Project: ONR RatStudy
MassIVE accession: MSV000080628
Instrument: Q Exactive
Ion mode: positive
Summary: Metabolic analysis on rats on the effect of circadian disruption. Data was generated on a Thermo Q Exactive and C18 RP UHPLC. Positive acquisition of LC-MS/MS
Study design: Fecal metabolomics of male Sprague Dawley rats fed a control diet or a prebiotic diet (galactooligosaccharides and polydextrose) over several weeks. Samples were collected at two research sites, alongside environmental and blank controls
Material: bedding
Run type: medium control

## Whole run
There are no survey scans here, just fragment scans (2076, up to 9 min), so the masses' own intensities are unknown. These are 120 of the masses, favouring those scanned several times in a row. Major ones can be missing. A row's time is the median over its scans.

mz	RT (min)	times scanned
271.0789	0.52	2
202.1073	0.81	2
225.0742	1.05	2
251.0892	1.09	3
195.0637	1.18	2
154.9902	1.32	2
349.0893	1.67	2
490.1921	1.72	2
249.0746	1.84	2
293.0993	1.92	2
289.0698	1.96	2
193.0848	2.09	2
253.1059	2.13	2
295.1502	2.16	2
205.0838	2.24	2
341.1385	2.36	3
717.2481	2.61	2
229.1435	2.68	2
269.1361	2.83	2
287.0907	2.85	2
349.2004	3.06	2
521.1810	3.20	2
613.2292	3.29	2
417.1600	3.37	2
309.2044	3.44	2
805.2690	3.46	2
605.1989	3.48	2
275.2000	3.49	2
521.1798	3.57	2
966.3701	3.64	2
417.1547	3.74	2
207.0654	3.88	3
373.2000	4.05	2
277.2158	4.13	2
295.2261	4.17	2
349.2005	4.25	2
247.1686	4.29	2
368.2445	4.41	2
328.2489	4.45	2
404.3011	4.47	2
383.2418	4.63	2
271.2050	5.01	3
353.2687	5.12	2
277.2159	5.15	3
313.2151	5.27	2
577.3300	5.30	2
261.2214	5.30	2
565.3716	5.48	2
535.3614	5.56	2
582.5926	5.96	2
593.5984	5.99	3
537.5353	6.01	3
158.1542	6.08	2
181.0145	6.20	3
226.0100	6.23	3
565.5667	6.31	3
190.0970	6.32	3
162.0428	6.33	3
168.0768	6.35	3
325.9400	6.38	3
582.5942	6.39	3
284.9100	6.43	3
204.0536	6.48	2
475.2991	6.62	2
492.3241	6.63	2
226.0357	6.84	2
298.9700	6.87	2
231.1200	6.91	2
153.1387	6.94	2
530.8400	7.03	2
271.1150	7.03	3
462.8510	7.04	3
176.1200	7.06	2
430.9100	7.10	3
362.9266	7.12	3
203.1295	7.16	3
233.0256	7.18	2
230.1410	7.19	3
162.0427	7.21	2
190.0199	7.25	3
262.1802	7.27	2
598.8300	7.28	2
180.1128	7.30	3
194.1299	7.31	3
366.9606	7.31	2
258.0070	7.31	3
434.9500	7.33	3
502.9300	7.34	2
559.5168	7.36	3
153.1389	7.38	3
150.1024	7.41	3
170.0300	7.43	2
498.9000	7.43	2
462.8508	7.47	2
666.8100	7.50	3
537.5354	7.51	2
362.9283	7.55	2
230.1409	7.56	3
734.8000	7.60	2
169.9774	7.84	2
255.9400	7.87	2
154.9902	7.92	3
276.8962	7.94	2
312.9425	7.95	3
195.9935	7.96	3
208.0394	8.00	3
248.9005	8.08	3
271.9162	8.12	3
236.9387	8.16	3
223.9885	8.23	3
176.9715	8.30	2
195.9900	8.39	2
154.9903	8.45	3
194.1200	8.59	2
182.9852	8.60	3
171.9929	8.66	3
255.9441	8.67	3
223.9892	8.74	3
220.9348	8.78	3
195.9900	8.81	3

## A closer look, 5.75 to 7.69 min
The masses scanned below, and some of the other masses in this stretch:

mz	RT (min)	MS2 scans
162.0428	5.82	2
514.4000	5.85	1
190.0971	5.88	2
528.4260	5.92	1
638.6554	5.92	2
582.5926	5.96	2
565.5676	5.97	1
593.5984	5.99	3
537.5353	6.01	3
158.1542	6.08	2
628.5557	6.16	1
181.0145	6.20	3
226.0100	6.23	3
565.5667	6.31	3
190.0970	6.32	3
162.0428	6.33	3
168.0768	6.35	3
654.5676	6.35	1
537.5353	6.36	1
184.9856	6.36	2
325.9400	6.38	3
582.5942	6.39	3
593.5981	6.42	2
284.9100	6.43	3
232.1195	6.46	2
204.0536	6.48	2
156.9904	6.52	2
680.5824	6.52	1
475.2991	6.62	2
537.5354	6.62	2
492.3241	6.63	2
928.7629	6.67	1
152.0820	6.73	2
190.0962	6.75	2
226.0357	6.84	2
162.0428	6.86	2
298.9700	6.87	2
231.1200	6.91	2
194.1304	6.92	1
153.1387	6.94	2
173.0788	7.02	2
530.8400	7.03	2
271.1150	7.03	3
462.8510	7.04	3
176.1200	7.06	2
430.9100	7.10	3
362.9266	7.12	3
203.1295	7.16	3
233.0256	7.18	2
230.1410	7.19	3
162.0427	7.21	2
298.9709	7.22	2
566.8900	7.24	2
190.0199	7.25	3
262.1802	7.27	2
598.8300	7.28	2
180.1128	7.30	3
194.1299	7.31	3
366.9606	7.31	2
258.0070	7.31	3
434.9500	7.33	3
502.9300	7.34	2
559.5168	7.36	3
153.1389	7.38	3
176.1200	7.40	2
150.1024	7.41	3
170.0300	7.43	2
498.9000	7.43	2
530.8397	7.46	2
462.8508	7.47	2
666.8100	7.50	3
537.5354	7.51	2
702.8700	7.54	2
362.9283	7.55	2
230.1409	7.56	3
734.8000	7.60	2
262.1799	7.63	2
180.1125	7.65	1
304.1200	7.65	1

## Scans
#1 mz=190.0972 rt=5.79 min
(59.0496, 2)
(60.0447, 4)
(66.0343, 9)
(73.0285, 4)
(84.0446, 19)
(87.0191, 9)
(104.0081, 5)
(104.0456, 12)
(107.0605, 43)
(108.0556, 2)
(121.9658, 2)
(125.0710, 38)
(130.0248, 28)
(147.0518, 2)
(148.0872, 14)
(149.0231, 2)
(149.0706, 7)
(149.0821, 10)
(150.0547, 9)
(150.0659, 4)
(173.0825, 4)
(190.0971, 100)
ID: C10H12N3O+; most likely C10H11N3O as [M+H]+. No structure assigned. A better scan would help confirm this.
Annotated peaks: 190.0971 precursor | 150.0659 C7H8N3O+ (loss of C3H4) | 149.0706 C8H9N2O+ (loss of C2H3N) | 148.0872 C8H10N3+ (loss of C2H2O) | 125.0710 C6H9N2O+ (loss of C4H3N) | 108.0556 C5H6N3+ (loss of C5H6O) | 107.0605 C6H7N2+ (loss of C4H5NO) | 84.0446 C4H6NO+ | 66.0343 C4H4N+ | 60.0447 C2H6NO+ | 59.0496 C3H7O+
Structure candidates for C10H11N3O [M+H]+, most likely first: 0.18 Cc1cc(C)n2c(=O)cc(C)nc2n1 (in silico) | 0.82 other

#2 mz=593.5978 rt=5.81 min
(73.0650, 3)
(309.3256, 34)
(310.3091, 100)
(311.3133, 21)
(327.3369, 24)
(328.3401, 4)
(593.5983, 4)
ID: Likely CCCCCCCCCCCCCCCCCC(=O)NCCNC(=O)CCCCCCCCCCCCCCCCC or a close isomer (C38H76N2O2, [M+H]+).
Annotated peaks: 593.5983 precursor | 327.3369 C20H43N2O+ | 310.3091 C20H40NO+ | 309.3256 C20H41N2+

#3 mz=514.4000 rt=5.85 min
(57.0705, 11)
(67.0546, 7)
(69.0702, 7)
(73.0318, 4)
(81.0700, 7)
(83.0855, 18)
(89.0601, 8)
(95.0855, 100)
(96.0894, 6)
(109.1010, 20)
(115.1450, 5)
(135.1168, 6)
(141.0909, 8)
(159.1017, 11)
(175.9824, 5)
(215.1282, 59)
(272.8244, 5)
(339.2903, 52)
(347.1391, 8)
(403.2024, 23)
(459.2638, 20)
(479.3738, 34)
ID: By mass alone: 135.1168 C10H15+, 109.1010 C8H13+, 95.0855 C7H11+, 89.0601 C4H9O2+, 83.0855 C6H11+, 81.0700 C6H9+, 69.0702 C5H9+, 67.0546 C5H7+, 57.0705 C4H9+. No confident formula. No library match.

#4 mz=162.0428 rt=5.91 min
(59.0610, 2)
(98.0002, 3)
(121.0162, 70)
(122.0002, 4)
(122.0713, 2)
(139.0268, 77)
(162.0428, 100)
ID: Likely calcium adduct ion: CaC2H10N4O2+.

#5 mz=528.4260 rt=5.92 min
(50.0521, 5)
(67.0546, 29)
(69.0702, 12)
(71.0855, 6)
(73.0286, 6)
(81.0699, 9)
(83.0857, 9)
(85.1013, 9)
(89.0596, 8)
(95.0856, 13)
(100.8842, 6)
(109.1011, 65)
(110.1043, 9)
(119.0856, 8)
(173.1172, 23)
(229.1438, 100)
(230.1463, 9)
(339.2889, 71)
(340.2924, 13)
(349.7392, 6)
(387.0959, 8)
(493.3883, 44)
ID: C30H58NO6+; most likely C30H54O6 as [M+NH4]+. No structure assigned.
Annotated peaks: 493.3883 C30H53O5+ (loss of H2O + NH3) | 339.2889 C21H39O3+ | 229.1438 C12H21O4+ | 173.1172 C9H17O3+ | 119.0856 C9H11+ | 109.1011 C8H13+ | 95.0856 C7H11+ | 85.1013 C6H13+ | 83.0857 C6H11+ | 81.0699 C6H9+ | 73.0286 C3H5O2+ | 71.0855 C5H11+ | 69.0702 C5H9+ | 67.0546 C5H7+

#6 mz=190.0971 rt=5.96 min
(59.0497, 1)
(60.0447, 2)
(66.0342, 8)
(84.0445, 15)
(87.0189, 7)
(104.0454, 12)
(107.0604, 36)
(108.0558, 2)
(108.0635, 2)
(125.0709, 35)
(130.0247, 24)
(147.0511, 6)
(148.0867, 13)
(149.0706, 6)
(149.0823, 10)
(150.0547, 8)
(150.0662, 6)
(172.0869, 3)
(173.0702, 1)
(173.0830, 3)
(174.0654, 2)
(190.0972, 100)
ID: C10H12N3O+; most likely C10H11N3O as [M+H]+. No structure assigned. A better scan would help confirm this.
Annotated peaks: 190.0972 precursor | 174.0654 C9H8N3O+ (loss of CH4) | 172.0869 C10H10N3+ (loss of H2O) | 150.0662 C7H8N3O+ (loss of C3H4) | 149.0706 C8H9N2O+ (loss of C2H3N) | 148.0867 C8H10N3+ (loss of C2H2O) | 125.0709 C6H9N2O+ (loss of C4H3N) | 108.0558 C5H6N3+ (loss of C5H6O) | 107.0604 C6H7N2+ (loss of C4H5NO) | 84.0445 C4H6NO+ | 66.0342 C4H4N+ | 60.0447 C2H6NO+
Structure candidates for C10H11N3O [M+H]+, most likely first: 0.18 Cc1cc(C)n2c(=O)cc(C)nc2n1 (in silico) | 0.82 other

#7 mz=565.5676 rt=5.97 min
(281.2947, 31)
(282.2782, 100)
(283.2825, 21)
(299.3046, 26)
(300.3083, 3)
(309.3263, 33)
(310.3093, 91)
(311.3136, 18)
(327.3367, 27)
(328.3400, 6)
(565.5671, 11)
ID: Likely N-[2-(hexadecanoylamino)ethyl]octadecanamide, CCCCCCCCCCCCCCCCCC(=O)NCCNC(=O)CCCCCCCCCCCCCCC or a close isomer (C36H72N2O2, [M+H]+). Likely class: Fatty Acyls.
Annotated peaks: 565.5671 precursor | 327.3367 C20H43N2O+ | 310.3093 C20H40NO+ | 309.3263 C20H41N2+ | 299.3046 C18H39N2O+ | 282.2782 C18H36NO+ | 281.2947 C18H37N2+

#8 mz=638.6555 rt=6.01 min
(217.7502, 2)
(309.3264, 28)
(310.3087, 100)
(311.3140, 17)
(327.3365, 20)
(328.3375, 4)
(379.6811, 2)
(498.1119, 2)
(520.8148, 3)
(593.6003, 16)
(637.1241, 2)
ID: Precursor loses C2H7N to 593.6003. Tentative formulas, best first: C40H84N3O2+ 0.11. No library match.

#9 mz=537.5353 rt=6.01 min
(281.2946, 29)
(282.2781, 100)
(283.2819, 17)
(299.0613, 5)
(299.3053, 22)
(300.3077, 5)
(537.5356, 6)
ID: [M+H]+ of C34H68N2O2; a weak lead is N-[2-(hexadecanoylamino)ethyl]hexadecanamide, CCCCCCCCCCCCCCCC(=O)NCCNC(=O)CCCCCCCCCCCCCCC or something close to it.
Annotated peaks: 537.5356 precursor | 299.3053 C18H39N2O+ | 282.2781 C18H36NO+ | 281.2946 C18H37N2+

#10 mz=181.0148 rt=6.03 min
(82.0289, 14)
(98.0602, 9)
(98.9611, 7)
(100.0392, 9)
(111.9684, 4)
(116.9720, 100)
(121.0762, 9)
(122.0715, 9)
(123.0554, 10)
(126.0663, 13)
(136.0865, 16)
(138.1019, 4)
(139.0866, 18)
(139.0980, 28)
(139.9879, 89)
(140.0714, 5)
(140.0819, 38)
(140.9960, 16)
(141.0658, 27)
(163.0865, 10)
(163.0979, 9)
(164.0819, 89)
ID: Likely nickel adduct ion: NiC6H9N3+.

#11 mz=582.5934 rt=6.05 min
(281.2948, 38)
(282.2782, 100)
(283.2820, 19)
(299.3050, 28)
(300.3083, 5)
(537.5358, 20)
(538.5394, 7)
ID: Comes out with scan 7, and the two masses fit one molecule, C36H72N2O2, as [M+H]+ there and [M+NH4]+ here. Likely N-[2-(hexadecanoylamino)ethyl]octadecanamide, CCCCCCCCCCCCCCCCCC(=O)NCCNC(=O)CCCCCCCCCCCCCCC or a close isomer (C36H72N2O2, [M+NH4]+).
Annotated peaks: 537.5358 C34H69N2O2+ (loss of C2H7N) | 299.3050 C18H39N2O+ | 282.2782 C18H36NO+ | 281.2948 C18H37N2+

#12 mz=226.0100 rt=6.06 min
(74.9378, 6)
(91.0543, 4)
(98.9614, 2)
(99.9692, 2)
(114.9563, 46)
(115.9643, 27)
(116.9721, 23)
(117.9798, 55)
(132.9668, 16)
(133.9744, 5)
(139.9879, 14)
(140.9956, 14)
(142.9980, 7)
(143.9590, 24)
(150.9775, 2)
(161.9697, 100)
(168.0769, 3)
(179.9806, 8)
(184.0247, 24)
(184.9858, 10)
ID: Likely inorganic or metal-containing ion.

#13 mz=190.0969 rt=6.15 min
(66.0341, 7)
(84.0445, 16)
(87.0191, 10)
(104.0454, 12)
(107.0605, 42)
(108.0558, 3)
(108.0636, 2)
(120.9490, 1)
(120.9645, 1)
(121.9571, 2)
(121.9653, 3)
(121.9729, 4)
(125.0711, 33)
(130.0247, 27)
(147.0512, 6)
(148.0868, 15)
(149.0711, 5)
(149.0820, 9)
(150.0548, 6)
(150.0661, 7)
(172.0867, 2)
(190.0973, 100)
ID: C10H12N3O+; most likely C10H11N3O as [M+H]+. No structure assigned. A better scan would help confirm this.
Annotated peaks: 190.0973 precursor | 150.0661 C7H8N3O+ (loss of C3H4) | 149.0711 C8H9N2O+ (loss of C2H3N) | 148.0868 C8H10N3+ (loss of C2H2O) | 125.0711 C6H9N2O+ (loss of C4H3N) | 108.0558 C5H6N3+ (loss of C5H6O) | 107.0605 C6H7N2+ (loss of C4H5NO) | 84.0445 C4H6NO+ | 66.0341 C4H4N+
Structure candidates for C10H11N3O [M+H]+, most likely first: 0.18 Cc1cc(C)n2c(=O)cc(C)nc2n1 (in silico) | 0.82 other

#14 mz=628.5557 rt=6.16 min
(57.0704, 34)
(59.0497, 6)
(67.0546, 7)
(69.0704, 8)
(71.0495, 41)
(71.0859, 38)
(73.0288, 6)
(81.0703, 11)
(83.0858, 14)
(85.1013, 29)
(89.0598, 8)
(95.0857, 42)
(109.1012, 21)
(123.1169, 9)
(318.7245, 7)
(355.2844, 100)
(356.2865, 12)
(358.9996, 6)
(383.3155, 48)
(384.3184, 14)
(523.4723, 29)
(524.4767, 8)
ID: C37H74NO6+; most likely C37H70O6 as [M+NH4]+. No structure assigned.
Annotated peaks: 523.4723 C33H63O4+ | 383.3155 C23H43O4+ | 355.2844 C21H39O4+ | 123.1169 C9H15+ | 109.1012 C8H13+ | 95.0857 C7H11+ | 85.1013 C6H13+ | 83.0858 C6H11+ | 81.0703 C6H9+ | 73.0288 C3H5O2+ | 71.0859 C5H11+ | 71.0495 C4H7O+ | 69.0704 C5H9+ | 67.0546 C5H7+ | 59.0497 C3H7O+ | 57.0704 C4H9+

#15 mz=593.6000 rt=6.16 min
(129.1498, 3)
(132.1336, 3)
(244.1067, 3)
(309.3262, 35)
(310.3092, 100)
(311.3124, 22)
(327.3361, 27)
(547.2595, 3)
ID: Likely CCCCCCCCCCCCCCCCCC(=O)NCCNC(=O)CCCCCCCCCCCCCCCCC or a close isomer (C38H76N2O2, [M+H]+).
Annotated peaks: 327.3361 C20H43N2O+ | 310.3092 C20H40NO+ | 309.3262 C20H41N2+

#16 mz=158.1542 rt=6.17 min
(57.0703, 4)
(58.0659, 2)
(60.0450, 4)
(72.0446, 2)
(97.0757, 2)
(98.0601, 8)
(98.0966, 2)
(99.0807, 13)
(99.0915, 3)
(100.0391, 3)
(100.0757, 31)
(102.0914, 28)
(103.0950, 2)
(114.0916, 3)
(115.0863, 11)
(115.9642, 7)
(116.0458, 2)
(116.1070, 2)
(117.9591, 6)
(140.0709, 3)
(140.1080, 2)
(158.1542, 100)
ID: C9H20NO+; most likely C9H19NO as [M+H]+. No structure assigned.
Annotated peaks: 158.1542 precursor | 116.1070 C6H14NO+ (loss of C3H6) | 114.0916 C6H12NO+ (loss of C3H8) | 102.0914 C5H12NO+ (loss of C4H8) | 100.0757 C5H10NO+ (loss of C4H10) | 99.0807 C6H11O+ (loss of C3H9N) | 98.0966 C6H12N+ (loss of C3H8O) | 72.0446 C3H6NO+ (loss of C6H14) | 60.0450 C2H6NO+ (loss of C7H14) | 58.0659 C3H8N+ | 57.0703 C4H9+
Structure candidates for C9H19NO [M+H]+, most likely first: 0.08 N,N-dibutylformamide, CCCCN(C=O)CCCC | 0.05 N-heptylacetamide, CCCCCCCNC(C)=O | 0.05 3-methyl-N-propylpentanamide, CCCNC(=O)CC(C)CC | 0.82 other

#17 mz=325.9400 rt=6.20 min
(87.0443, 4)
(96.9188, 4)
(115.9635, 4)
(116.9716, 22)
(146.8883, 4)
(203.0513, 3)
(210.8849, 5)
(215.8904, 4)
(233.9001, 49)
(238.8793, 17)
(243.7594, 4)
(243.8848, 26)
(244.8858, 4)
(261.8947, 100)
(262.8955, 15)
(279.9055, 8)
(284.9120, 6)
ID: Likely inorganic or metal-containing ion.

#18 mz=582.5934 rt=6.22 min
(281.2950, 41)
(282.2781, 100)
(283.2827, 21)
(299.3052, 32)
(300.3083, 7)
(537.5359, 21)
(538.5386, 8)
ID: Likely N-[2-(hexadecanoylamino)ethyl]octadecanamide, CCCCCCCCCCCCCCCCCC(=O)NCCNC(=O)CCCCCCCCCCCCCCC or a close isomer (C36H72N2O2, [M+NH4]+).
Annotated peaks: 537.5359 C34H69N2O2+ (loss of C2H7N) | 299.3052 C18H39N2O+ | 282.2781 C18H36NO+ | 281.2950 C18H37N2+

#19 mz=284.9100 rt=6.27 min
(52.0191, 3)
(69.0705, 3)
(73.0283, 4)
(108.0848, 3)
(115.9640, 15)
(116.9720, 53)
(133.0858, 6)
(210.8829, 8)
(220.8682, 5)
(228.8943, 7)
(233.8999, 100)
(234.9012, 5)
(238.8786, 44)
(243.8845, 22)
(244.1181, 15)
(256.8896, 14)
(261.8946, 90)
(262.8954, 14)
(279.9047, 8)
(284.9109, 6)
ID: Likely inorganic or metal-containing ion.

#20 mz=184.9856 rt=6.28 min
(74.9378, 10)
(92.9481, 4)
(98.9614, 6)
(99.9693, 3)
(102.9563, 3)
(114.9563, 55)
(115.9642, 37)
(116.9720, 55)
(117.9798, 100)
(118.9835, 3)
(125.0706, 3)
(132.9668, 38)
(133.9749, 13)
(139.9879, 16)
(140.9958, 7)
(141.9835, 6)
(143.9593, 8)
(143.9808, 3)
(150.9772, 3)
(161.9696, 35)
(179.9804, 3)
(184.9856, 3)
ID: Likely inorganic or metal-containing ion.

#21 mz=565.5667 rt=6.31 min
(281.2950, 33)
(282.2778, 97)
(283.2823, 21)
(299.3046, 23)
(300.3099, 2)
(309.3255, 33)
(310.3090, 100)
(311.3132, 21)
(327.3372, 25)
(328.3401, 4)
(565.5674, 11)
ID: Comes out with scan 18, and the two masses fit one molecule, C36H72N2O2, as [M+NH4]+ there and [M+H]+ here. Likely N-[2-(hexadecanoylamino)ethyl]octadecanamide, CCCCCCCCCCCCCCCCCC(=O)NCCNC(=O)CCCCCCCCCCCCCCC or a close isomer (C36H72N2O2, [M+H]+). Likely class: Fatty Acyls.
Annotated peaks: 565.5674 precursor | 327.3372 C20H43N2O+ | 310.3090 C20H40NO+ | 309.3255 C20H41N2+ | 299.3046 C18H39N2O+ | 282.2778 C18H36NO+ | 281.2950 C18H37N2+

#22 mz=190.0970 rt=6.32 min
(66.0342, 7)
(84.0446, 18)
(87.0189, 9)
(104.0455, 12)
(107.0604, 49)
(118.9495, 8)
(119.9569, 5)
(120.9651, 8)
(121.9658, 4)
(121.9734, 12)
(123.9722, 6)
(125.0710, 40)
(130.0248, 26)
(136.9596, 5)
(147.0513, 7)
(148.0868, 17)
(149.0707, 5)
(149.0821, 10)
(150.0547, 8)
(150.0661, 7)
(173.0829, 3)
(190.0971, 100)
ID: C10H12N3O+; most likely C10H11N3O as [M+H]+. No structure assigned.
Annotated peaks: 190.0971 precursor | 150.0661 C7H8N3O+ (loss of C3H4) | 149.0707 C8H9N2O+ (loss of C2H3N) | 148.0868 C8H10N3+ (loss of C2H2O) | 125.0710 C6H9N2O+ (loss of C4H3N) | 107.0604 C6H7N2+ (loss of C4H5NO) | 84.0446 C4H6NO+ | 66.0342 C4H4N+
Structure candidates for C10H11N3O [M+H]+, most likely first: 0.20 Cc1cc(C)n2c(=O)cc(C)nc2n1 (in silico) | 0.80 other

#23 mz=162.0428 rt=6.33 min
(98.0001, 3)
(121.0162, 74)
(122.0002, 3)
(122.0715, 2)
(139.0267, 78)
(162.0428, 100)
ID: Likely calcium adduct ion: CaC2H10N4O2+.

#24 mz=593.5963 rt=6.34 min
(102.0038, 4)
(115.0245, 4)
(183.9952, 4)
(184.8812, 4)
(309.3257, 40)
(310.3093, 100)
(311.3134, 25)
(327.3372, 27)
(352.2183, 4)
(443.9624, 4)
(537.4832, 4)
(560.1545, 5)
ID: Likely CCCCCCCCCCCCCCCCCC(=O)NCCNC(=O)CCCCCCCCCCCCCCCCC or a close isomer (C38H76N2O2, [M+H]+).
Annotated peaks: 327.3372 C20H43N2O+ | 310.3093 C20H40NO+ | 309.3257 C20H41N2+

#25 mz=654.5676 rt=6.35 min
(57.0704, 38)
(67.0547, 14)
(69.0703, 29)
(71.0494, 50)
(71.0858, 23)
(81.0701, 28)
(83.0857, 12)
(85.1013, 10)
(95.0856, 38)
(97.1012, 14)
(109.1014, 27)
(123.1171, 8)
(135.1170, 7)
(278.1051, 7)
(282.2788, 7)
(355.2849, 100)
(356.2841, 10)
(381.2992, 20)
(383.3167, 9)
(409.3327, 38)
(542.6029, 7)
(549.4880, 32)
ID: C39H76NO6+; most likely C39H72O6 as [M+NH4]+. No structure assigned.
Annotated peaks: 549.4880 C35H65O4+ | 409.3327 C25H45O4+ | 383.3167 C23H43O4+ | 381.2992 C23H41O4+ | 355.2849 C21H39O4+ | 282.2788 C18H36NO+ | 135.1170 C10H15+ | 123.1171 C9H15+ | 109.1014 C8H13+ | 97.1012 C7H13+ | 95.0856 C7H11+ | 85.1013 C6H13+ | 83.0857 C6H11+ | 81.0701 C6H9+ | 71.0858 C5H11+ | 71.0494 C4H7O+ | 69.0703 C5H9+ | 67.0547 C5H7+ | 57.0704 C4H9+

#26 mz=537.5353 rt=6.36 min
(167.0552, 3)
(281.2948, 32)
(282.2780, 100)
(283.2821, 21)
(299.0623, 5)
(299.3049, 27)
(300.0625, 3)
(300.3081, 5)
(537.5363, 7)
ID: [M+H]+ of C34H68N2O2; a weak lead is N-[2-(hexadecanoylamino)ethyl]hexadecanamide, CCCCCCCCCCCCCCCC(=O)NCCNC(=O)CCCCCCCCCCCCCCC or something close to it. Likely class: Fatty Acyls.
Annotated peaks: 537.5363 precursor | 299.3049 C18H39N2O+ | 282.2780 C18H36NO+ | 281.2948 C18H37N2+

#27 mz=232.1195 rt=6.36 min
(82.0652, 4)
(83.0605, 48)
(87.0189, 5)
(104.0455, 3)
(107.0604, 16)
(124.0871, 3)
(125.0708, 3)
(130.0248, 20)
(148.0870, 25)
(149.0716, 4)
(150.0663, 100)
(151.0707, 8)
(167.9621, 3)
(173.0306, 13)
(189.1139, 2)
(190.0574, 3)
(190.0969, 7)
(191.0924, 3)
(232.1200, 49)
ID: C11H14N5O+; most likely C11H13N5O as [M+H]+. No structure assigned.
Annotated peaks: 232.1200 precursor | 190.0969 C10H12N3O+ (loss of CH2N2) | 150.0663 C7H8N3O+ (loss of C4H6N2) | 149.0716 C8H9N2O+ (loss of C3H5N3) | 148.0870 C8H10N3+ (loss of C3H4N2O) | 107.0604 C6H7N2+ | 83.0605 C4H7N2+

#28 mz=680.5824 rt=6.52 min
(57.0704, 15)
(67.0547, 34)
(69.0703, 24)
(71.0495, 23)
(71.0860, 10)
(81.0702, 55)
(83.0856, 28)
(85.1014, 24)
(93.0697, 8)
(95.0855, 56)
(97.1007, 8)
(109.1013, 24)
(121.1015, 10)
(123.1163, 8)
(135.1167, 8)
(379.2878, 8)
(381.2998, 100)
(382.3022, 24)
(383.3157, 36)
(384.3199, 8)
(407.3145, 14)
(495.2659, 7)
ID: Tentative composition C41H78NO6+.
Annotated peaks: 407.3145 C25H43O4+ | 383.3157 C23H43O4+ | 381.2998 C23H41O4+ | 135.1167 C10H15+ | 123.1163 C9H15+ | 121.1015 C9H13+ | 109.1013 C8H13+ | 97.1007 C7H13+ | 95.0855 C7H11+ | 93.0697 C7H9+ | 85.1014 C6H13+ | 83.0856 C6H11+ | 81.0702 C6H9+ | 71.0860 C5H11+ | 71.0495 C4H7O+ | 69.0703 C5H9+ | 67.0547 C5H7+ | 57.0704 C4H9+

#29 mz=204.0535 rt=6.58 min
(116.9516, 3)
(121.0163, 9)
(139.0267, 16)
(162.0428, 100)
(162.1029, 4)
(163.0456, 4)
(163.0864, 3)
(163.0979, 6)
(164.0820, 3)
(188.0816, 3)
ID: C8H11KN3O+; most likely C8H11N3O as [M+K]+. No structure assigned. Likely class: Organonitrogen compounds. This ion alone may not settle the call.
Annotated peaks: 162.0428 C6H9KN3+ (loss of C2H2O) | 139.0267 C4H8KN2O+ (loss of C4H3N) | 121.0163 C4H6KN2+ (loss of C4H5NO)

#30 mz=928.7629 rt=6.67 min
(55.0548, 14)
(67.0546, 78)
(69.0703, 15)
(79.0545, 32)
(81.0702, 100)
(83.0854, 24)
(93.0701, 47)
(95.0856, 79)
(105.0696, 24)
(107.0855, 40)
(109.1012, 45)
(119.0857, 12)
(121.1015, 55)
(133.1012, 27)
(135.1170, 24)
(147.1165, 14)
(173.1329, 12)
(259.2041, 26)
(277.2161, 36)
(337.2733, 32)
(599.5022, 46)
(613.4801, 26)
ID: Tentative composition C57H102NO8+.
Annotated peaks: 613.4801 C39H65O5+ | 599.5022 C39H67O4+ | 337.2733 C21H37O3+ | 277.2161 C18H29O2+ | 259.2041 C18H27O+ | 173.1329 C13H17+ | 147.1165 C11H15+ | 135.1170 C10H15+ | 133.1012 C10H13+ | 121.1015 C9H13+ | 119.0857 C9H11+ | 109.1012 C8H13+ | 107.0855 C8H11+ | 105.0696 C8H9+ | 95.0856 C7H11+ | 93.0701 C7H9+ | 83.0854 C6H11+ | 81.0702 C6H9+ | 79.0545 C6H7+ | 69.0703 C5H9+ | 67.0546 C5H7+ | 55.0548 C4H7+

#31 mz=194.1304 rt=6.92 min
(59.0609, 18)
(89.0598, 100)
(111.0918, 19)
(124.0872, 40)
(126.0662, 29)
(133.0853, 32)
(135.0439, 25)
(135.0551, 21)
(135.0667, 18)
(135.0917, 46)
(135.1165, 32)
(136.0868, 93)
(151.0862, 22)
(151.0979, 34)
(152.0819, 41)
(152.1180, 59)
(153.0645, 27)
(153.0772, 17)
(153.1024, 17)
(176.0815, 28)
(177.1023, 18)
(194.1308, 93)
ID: By mass alone: 135.1165 C10H15+, 135.0917 C8H11N2+, 111.0918 C6H11N2+, 59.0609 C2H7N2+. No confident formula. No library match.

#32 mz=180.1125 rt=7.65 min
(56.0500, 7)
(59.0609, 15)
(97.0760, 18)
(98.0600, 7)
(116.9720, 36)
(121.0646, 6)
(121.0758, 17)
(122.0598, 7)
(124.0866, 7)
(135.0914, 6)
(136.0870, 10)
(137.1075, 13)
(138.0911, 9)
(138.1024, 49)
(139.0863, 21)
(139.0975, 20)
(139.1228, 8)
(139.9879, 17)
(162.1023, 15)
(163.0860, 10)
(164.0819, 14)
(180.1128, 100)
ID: Ion formula C9H14N3O+; adduct and structure open.
Annotated peaks: 180.1128 precursor | 164.0819 C8H10N3O+ (loss of CH4) | 163.0860 C9H11N2O+ (loss of NH3) | 162.1023 C9H12N3+ (loss of H2O) | 139.0863 C7H11N2O+ (loss of C2H3N) | 138.1024 C7H12N3+ (loss of C2H2O) | 138.0911 C8H12NO+ (loss of CH2N2) | 137.1075 C8H13N2+ (loss of HNCO) | 136.0870 C7H10N3+ (loss of C2H4O) | 135.0914 C8H11N2+ (loss of CH3NO) | 124.0866 C6H10N3+ (loss of C3H4O) | 122.0598 C7H8NO+ (loss of C2H6N2) | 121.0758 C7H9N2+ (loss of C2H5NO) | 121.0646 C8H9O+ (loss of CH5N3) | 98.0600 C5H8NO+ (loss of C4H6N2) | 97.0760 C5H9N2+ (loss of C4H5NO) | 59.0609 C2H7N2+ | 56.0500 C3H6N+

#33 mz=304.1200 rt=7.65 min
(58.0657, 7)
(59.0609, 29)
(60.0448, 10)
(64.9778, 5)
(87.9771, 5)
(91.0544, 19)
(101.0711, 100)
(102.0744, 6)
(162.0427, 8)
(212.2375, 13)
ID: By mass alone: 101.0711 C4H9N2O+, 91.0544 C7H7+, 60.0448 C2H6NO+, 59.0609 C2H7N2+, 58.0657 C3H8N+. Possible markers: 91.0544 (benzyl or tropylium). Tentative formulas, best first: C16H19ClN3O+ 0.37. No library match.

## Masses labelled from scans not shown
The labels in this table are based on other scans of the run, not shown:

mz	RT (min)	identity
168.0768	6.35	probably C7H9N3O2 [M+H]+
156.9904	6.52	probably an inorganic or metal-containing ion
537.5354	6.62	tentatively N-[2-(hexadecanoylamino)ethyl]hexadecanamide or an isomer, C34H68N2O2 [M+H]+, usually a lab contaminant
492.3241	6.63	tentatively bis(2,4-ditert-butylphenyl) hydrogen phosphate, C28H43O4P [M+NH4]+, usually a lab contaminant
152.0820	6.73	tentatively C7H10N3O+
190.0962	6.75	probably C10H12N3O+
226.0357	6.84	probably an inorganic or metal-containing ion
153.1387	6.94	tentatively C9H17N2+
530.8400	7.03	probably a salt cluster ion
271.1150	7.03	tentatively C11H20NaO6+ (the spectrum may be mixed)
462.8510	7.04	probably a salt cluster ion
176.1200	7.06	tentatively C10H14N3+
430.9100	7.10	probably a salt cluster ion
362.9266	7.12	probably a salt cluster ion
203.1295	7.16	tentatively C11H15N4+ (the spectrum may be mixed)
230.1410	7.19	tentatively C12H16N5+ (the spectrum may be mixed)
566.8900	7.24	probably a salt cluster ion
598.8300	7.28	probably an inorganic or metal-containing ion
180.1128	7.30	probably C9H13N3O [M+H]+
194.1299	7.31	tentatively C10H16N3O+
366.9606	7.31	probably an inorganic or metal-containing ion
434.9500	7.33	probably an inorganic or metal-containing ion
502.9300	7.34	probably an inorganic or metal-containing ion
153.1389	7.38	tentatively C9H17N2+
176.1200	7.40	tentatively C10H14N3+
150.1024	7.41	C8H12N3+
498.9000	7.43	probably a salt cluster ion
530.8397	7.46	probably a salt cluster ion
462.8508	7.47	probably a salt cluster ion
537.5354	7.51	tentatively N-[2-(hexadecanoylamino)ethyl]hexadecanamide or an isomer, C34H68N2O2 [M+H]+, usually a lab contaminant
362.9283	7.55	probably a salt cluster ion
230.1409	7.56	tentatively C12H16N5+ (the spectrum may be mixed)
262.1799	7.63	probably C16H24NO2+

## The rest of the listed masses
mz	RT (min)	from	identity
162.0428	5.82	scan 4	probably a calcium adduct ion
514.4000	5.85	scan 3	no label
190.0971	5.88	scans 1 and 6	probably C10H11N3O [M+H]+
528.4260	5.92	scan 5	probably C30H54O6 [M+NH4]+
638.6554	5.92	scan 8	no label
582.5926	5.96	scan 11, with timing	probably [M+NH4]+ of the molecule that gives 565.5676 (likely N-[2-(hexadecanoylamino)ethyl]octadecanamide or an isomer), usually a lab contaminant
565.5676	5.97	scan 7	likely N-[2-(hexadecanoylamino)ethyl]octadecanamide or an isomer, C36H72N2O2 [M+H]+, usually a lab contaminant
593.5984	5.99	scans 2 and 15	likely CCCCCCCCCCCCCCCCCC(=O)NCCNC(=O)CCCCCCCCCCCCCCCCC or an isomer, C38H76N2O2 [M+H]+, usually a lab contaminant
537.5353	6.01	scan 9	tentatively N-[2-(hexadecanoylamino)ethyl]hexadecanamide or an isomer, C34H68N2O2 [M+H]+, usually a lab contaminant
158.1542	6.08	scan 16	probably C9H19NO [M+H]+
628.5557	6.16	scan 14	probably C37H70O6 [M+NH4]+
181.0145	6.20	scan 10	probably a nickel adduct ion
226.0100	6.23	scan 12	probably an inorganic or metal-containing ion
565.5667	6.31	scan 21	likely N-[2-(hexadecanoylamino)ethyl]octadecanamide or an isomer, C36H72N2O2 [M+H]+, usually a lab contaminant
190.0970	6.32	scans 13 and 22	probably C10H11N3O [M+H]+
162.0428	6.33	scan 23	probably a calcium adduct ion
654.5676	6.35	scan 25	probably C39H72O6 [M+NH4]+
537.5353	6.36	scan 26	tentatively N-[2-(hexadecanoylamino)ethyl]hexadecanamide or an isomer, C34H68N2O2 [M+H]+, usually a lab contaminant
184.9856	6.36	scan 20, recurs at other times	probably an inorganic or metal-containing ion (perhaps background, or a peak's tail)
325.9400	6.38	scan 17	probably an inorganic or metal-containing ion
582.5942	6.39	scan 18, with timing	probably [M+NH4]+ of the molecule that gives 565.5667 (likely N-[2-(hexadecanoylamino)ethyl]octadecanamide or an isomer), usually a lab contaminant
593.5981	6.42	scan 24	likely CCCCCCCCCCCCCCCCCC(=O)NCCNC(=O)CCCCCCCCCCCCCCCCC or an isomer, C38H76N2O2 [M+H]+, usually a lab contaminant
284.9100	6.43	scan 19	probably an inorganic or metal-containing ion
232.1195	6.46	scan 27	probably C11H13N5O [M+H]+
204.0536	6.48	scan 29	probably C8H11N3O [M+K]+
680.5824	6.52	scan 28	tentatively C41H78NO6+
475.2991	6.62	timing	probably [M+H]+ of the molecule that gives 492.3241 (C28H43O4P), usually a lab contaminant
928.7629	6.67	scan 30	tentatively C57H102NO8+
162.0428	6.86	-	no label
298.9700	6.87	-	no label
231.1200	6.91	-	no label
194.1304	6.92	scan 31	no label
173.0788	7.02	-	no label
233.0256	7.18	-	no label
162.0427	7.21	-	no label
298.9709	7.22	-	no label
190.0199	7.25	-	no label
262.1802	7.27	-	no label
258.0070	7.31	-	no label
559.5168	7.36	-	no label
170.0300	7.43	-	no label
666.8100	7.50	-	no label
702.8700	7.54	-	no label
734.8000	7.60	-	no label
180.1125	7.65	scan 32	C9H14N3O+
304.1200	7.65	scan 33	no label

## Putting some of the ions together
- At 5.97 min, 2 masses probably come from one molecule, likely N-[2-(hexadecanoylamino)ethyl]octadecanamide or an isomer (C36H72N2O2), usually a lab contaminant: 565.5676 [M+H]+ and 582.5926 [M+NH4]+.
- At 6.31 min, 2 masses probably come from one molecule, likely N-[2-(hexadecanoylamino)ethyl]octadecanamide or an isomer (C36H72N2O2), usually a lab contaminant: 565.5667 [M+H]+ and 582.5942 [M+NH4]+.
- At 6.63 min, 2 masses probably come from one molecule, tentatively bis(2,4-ditert-butylphenyl) hydrogen phosphate (C28H43O4P), usually a lab contaminant: 492.3241 [M+NH4]+ and 475.2991 [M+H]+.